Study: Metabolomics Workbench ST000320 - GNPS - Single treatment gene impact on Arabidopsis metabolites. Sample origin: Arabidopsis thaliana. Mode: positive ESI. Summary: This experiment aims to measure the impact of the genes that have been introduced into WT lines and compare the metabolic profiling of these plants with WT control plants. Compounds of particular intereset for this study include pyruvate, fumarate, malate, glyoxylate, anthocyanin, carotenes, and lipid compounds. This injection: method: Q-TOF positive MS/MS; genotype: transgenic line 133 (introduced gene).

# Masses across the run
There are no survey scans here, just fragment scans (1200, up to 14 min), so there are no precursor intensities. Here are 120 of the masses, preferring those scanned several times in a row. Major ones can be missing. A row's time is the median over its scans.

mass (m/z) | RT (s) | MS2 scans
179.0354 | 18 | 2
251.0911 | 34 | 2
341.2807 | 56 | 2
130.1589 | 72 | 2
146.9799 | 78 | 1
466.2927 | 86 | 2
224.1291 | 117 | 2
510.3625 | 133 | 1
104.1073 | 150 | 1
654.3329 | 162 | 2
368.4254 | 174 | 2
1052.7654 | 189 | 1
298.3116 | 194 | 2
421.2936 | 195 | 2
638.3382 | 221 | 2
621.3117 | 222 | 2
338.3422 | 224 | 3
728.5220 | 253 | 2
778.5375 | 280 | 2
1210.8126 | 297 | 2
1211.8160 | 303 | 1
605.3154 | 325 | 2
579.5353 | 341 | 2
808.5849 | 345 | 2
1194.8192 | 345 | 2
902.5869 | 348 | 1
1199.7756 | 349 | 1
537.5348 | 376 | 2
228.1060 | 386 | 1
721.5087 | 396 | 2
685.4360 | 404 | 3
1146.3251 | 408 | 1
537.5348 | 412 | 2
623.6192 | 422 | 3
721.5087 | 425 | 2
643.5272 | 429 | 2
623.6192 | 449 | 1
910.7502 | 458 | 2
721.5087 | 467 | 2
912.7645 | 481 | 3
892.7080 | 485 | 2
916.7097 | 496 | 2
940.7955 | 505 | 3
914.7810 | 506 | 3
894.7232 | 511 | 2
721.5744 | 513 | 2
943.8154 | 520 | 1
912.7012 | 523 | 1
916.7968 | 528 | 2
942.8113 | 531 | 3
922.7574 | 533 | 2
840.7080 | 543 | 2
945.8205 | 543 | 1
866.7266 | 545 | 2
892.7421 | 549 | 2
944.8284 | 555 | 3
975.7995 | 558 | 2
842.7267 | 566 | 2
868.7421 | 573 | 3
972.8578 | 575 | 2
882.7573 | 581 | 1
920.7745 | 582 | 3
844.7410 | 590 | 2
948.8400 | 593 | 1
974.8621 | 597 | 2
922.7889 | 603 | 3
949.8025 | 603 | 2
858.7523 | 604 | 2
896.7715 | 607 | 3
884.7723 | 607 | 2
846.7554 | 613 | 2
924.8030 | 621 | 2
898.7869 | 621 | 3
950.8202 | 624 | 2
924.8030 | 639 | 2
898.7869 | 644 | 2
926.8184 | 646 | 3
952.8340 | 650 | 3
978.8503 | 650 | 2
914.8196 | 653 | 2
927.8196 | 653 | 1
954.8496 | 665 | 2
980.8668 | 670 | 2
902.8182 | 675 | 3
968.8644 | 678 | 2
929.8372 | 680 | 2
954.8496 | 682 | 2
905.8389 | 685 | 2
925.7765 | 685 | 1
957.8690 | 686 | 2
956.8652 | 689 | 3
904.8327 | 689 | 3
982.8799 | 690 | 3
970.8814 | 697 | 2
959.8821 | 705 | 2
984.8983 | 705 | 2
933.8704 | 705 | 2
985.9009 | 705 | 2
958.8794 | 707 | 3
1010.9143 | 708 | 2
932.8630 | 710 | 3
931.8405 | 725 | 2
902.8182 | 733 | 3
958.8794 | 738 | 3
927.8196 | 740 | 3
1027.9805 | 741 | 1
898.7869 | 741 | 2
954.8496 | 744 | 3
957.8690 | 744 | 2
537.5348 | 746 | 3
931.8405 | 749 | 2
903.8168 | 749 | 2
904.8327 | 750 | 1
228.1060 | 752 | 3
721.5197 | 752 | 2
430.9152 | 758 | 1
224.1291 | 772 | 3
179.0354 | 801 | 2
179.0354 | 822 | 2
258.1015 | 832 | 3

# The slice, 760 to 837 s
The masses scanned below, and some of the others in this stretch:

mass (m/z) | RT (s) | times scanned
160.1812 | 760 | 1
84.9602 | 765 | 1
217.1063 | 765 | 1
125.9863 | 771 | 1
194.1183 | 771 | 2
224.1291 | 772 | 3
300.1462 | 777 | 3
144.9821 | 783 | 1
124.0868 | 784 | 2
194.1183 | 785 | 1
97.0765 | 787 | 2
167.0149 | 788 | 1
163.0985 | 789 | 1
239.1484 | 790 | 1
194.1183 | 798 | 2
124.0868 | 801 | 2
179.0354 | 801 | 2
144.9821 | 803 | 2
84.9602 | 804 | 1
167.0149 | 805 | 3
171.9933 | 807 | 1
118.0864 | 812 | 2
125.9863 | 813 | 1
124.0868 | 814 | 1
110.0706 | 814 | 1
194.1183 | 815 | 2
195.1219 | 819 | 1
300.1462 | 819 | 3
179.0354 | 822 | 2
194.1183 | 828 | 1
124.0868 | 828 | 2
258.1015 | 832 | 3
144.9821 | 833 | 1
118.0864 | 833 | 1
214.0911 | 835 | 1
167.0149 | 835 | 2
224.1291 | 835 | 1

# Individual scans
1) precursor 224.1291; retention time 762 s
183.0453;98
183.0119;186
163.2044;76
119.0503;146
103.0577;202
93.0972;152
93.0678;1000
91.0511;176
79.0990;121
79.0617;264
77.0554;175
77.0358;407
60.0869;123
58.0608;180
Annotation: Ion formula probably C12H18NO3+. Some main peaks are unassigned, so the spectrum may be mixed.

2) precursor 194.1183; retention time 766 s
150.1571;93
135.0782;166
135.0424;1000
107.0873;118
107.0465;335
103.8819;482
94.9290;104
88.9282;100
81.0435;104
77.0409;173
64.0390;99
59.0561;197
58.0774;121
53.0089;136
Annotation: Ion formula C11H16NO2+; adduct and structure open. Some main peaks are unassigned, so the spectrum may be mixed.

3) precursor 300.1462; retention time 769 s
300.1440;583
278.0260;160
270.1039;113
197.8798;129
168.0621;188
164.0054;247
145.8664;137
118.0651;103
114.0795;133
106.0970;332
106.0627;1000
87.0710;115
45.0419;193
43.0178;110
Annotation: Low-mass fragments fit 118.0651 C8H8N+, 106.0970 C3H12N3O+, 43.0178 C2H3O+.

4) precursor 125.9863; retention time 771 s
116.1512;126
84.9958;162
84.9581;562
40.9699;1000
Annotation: Likely inorganic or metal-containing ion.

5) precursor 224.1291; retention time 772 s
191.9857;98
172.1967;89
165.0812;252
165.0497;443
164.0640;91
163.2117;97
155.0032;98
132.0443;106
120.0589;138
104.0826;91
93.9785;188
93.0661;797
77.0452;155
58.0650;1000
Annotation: Ion formula probably C12H18NO3+. This scan alone may not settle the call. Some main peaks are unassigned, so the spectrum may be mixed.

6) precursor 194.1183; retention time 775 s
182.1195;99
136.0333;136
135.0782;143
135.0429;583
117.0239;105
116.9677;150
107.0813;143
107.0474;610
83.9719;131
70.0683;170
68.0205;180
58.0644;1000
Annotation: Ion C11H16NO2+, likely [M+H]+ of C11H15NO2; structure open. Some main peaks are unassigned, so the spectrum may be mixed.

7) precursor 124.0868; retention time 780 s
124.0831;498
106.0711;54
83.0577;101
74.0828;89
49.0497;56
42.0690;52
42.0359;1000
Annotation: Ion formula probably C6H10N3+. Some main peaks are unassigned, so the spectrum may be mixed.

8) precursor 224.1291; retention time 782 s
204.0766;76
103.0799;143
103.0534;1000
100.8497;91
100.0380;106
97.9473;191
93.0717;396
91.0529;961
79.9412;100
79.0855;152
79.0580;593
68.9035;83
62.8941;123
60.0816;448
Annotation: Ion formula probably C12H18NO3+. This scan alone may not settle the call.

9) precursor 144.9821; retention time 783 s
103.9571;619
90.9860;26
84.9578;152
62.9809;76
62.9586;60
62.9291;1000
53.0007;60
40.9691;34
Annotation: Likely inorganic or metal-containing ion.

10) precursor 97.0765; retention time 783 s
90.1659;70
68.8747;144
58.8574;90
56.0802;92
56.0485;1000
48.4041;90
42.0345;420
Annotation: Ion formula probably C5H9N2+. This scan alone may not settle the call.
Peaks:
  42.0345 C2H4N+
  56.0485 C3H6N+

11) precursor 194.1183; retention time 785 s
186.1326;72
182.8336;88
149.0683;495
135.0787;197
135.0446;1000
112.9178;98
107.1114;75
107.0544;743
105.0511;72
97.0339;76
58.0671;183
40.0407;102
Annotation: Ion formula probably C11H16NO2+. Some main peaks are unassigned, so the spectrum may be mixed.

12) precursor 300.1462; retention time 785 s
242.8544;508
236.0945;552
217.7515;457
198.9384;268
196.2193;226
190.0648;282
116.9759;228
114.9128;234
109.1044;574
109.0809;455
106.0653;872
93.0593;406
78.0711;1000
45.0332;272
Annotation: Low-mass fragments fit 106.0653 C7H8N+, 45.0332 C2H5O+.

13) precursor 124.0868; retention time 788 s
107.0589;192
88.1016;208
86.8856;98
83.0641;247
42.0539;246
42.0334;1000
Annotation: Ranked ion formulas (unconfirmed): C6H10N3+ 0.51. Precursor loses NH3 to 107.0589. Low-mass fragments fit 42.0334 C2H4N+.

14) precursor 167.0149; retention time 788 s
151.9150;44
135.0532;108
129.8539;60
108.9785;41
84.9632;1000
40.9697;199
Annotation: Likely inorganic or metal-containing ion. This scan alone may not settle the call.

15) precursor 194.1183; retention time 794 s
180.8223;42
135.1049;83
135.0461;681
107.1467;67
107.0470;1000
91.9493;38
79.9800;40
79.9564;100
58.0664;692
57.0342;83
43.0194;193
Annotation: Ion formula probably C11H16NO2+. This scan alone may not settle the call. Some main peaks are unassigned, so the spectrum may be mixed.

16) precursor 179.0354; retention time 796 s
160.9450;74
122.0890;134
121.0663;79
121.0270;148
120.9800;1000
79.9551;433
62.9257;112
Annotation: Likely inorganic or metal-containing ion.

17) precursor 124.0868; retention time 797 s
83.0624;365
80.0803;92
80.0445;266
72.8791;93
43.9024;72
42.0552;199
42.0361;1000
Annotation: Ion formula C6H10N3+; adduct and structure open. This scan alone may not settle the call. Some main peaks are unassigned, so the spectrum may be mixed.

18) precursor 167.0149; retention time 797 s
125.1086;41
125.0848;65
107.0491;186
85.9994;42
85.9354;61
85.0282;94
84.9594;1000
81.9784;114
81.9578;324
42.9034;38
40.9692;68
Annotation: Likely inorganic or metal-containing ion.

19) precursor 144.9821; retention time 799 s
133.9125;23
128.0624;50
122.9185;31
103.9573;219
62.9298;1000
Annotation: Ion formula probably C2H7ClO3P+. Some main peaks are unassigned, so the spectrum may be mixed.

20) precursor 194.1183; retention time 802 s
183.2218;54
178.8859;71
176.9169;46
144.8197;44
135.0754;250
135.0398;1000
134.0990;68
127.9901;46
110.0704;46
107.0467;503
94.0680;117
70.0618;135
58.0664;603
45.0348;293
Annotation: Ion formula C11H16NO2+; adduct and structure open. This scan alone may not settle the call. Some main peaks are unassigned, so the spectrum may be mixed.

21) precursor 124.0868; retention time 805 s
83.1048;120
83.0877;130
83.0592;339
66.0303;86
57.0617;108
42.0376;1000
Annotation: Ion formula C6H10N3+; adduct and structure open. This scan alone may not settle the call. Some main peaks are unassigned, so the spectrum may be mixed.

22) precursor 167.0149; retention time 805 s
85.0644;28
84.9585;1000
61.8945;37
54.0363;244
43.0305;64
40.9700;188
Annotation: Likely inorganic or metal-containing ion.

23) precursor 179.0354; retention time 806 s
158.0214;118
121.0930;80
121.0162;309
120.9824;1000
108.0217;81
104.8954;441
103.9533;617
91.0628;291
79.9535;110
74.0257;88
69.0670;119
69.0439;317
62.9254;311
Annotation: Likely inorganic or metal-containing ion. This scan alone may not settle the call.

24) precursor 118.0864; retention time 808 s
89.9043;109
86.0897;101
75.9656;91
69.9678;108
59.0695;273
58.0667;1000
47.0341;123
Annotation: Ion formula C5H12NO2+; adduct and structure open. Some main peaks are unassigned, so the spectrum may be mixed.

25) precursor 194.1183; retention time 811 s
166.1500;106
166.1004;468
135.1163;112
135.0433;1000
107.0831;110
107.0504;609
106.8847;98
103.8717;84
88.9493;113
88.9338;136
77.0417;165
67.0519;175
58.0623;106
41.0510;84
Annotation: Ion formula C11H16NO2+; adduct and structure open.

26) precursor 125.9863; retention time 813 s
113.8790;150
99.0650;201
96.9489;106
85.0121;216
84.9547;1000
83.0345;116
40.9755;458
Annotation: Likely inorganic or metal-containing ion.

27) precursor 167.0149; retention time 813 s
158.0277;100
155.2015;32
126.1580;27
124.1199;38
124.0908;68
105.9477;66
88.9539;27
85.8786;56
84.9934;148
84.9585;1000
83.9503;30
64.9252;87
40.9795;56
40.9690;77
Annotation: Likely inorganic or metal-containing ion. This scan alone may not settle the call.

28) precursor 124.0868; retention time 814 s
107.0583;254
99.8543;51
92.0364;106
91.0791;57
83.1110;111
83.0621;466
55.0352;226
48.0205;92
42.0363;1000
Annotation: Ion formula C6H10N3+; adduct and structure open. This scan alone may not settle the call. Some main peaks are unassigned, so the spectrum may be mixed.

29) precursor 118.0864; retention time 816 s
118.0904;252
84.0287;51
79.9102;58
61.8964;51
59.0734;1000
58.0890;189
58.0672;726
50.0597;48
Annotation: Ion formula C5H12NO2+; adduct and structure open. Likely class: Carboxylic acids and derivatives.

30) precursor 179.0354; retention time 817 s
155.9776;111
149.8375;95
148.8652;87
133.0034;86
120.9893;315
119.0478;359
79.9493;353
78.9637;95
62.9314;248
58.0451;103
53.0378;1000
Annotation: Likely inorganic or metal-containing ion. This scan alone may not settle the call.

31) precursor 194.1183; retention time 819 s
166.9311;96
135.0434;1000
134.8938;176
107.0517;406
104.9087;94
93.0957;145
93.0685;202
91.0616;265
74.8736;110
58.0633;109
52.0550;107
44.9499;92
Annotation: Ion C11H16NO2+, likely [M+H]+ of C11H15NO2; structure open.
Peaks:
  135.0434 C8H7O2+

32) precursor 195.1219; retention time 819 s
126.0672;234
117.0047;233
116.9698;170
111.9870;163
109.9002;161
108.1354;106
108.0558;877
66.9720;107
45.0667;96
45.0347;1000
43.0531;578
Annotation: Ion formula probably C11H16NO2+. The selected precursor is its M+1 isotope peak.

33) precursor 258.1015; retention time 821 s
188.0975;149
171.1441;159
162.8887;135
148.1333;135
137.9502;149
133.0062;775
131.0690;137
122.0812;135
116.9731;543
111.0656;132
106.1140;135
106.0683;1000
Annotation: Low-mass fragments fit 148.1333 C7H18NO2+, 122.0812 C4H12NO3+, 111.0656 C4H7N4+.

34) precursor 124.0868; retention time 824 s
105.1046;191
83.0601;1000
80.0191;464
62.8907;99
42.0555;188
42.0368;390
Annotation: Ion formula C6H10N3+; adduct and structure open. Some main peaks are unassigned, so the spectrum may be mixed.

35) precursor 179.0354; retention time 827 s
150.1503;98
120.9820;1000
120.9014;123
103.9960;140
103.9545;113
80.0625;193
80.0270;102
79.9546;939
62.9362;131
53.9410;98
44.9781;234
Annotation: Likely inorganic or metal-containing ion.

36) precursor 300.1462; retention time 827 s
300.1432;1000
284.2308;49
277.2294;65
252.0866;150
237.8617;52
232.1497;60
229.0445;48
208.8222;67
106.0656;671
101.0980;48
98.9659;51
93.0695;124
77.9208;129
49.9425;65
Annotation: Low-mass fragments fit 106.0656 C7H8N+, 93.0695 C7H9+.

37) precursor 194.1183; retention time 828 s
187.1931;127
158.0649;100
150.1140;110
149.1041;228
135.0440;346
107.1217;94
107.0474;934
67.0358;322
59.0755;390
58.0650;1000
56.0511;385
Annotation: Ion C11H16NO2+, likely [M+H]+ of C11H15NO2; structure open. Some main peaks are unassigned, so the spectrum may be mixed.

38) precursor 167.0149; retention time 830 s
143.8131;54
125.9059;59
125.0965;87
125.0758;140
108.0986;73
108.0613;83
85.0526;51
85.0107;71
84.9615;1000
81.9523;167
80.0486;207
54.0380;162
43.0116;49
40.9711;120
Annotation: Likely inorganic or metal-containing ion. This scan alone may not settle the call.

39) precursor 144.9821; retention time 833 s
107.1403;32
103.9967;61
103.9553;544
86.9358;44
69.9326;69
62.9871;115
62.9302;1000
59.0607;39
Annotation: Likely inorganic or metal-containing ion. This scan alone may not settle the call.

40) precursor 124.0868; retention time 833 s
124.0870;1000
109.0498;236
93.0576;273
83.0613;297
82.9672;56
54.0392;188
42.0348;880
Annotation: Ion formula probably C6H10N3+.

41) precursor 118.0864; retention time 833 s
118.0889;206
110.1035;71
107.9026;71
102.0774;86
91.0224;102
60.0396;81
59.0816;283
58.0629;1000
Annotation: Ion formula C5H12NO2+; adduct and structure open. Some main peaks are unassigned, so the spectrum may be mixed.

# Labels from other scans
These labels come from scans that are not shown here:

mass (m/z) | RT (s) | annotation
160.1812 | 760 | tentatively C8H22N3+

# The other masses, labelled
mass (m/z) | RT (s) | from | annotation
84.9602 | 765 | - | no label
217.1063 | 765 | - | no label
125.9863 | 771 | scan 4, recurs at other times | probably an inorganic or metal-containing ion (perhaps background, or a peak's tail)
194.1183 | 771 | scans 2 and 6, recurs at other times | probably C11H15NO2 [M+H]+ (the spectrum may be mixed) (perhaps background, or a peak's tail)
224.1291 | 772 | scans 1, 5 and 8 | tentatively C12H18NO3+ (the spectrum may be mixed)
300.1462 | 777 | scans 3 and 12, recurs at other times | no label (perhaps background, or a peak's tail)
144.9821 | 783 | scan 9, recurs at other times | probably an inorganic or metal-containing ion (perhaps background, or a peak's tail)
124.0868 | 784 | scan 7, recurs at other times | tentatively C6H10N3+ (the spectrum may be mixed) (perhaps background, or a peak's tail)
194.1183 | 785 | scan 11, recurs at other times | tentatively C11H16NO2+ (the spectrum may be mixed) (perhaps background, or a peak's tail)
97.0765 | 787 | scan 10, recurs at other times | tentatively C5H9N2+ (perhaps background, or a peak's tail)
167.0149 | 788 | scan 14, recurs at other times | probably an inorganic or metal-containing ion (perhaps background, or a peak's tail)
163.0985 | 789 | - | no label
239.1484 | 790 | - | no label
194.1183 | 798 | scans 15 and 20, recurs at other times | tentatively C11H16NO2+ (the spectrum may be mixed) (perhaps background, or a peak's tail)
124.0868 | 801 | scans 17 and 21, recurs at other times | probably C6H10N3+ (the spectrum may be mixed) (perhaps background, or a peak's tail)
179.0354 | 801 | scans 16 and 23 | probably an inorganic or metal-containing ion
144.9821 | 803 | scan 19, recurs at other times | tentatively C2H7ClO3P+ (the spectrum may be mixed) (perhaps background, or a peak's tail)
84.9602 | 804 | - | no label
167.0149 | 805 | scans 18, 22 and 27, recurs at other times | probably an inorganic or metal-containing ion (perhaps background, or a peak's tail)
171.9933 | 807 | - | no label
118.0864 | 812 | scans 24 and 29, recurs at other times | probably C5H12NO2+ (the spectrum may be mixed) (perhaps background, or a peak's tail)
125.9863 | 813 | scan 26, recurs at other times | probably an inorganic or metal-containing ion (perhaps background, or a peak's tail)
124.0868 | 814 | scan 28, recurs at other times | probably C6H10N3+ (the spectrum may be mixed) (perhaps background, or a peak's tail)
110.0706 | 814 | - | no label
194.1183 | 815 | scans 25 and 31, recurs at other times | probably C11H15NO2 [M+H]+ (perhaps background, or a peak's tail)
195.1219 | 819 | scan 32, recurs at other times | perhaps an isotope peak of C11H16NO2+ (perhaps background, or a peak's tail)
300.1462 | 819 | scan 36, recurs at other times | no label (perhaps background, or a peak's tail)
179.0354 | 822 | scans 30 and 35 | probably an inorganic or metal-containing ion
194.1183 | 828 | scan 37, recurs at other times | probably C11H15NO2 [M+H]+ (the spectrum may be mixed) (perhaps background, or a peak's tail)
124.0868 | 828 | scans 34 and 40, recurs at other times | probably C6H10N3+ (the spectrum may be mixed) (perhaps background, or a peak's tail)
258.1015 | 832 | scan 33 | no label
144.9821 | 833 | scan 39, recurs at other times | probably an inorganic or metal-containing ion (perhaps background, or a peak's tail)
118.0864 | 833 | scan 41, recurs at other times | probably C5H12NO2+ (the spectrum may be mixed) (perhaps background, or a peak's tail)
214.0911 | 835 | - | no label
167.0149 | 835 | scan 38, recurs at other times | probably an inorganic or metal-containing ion (perhaps background, or a peak's tail)
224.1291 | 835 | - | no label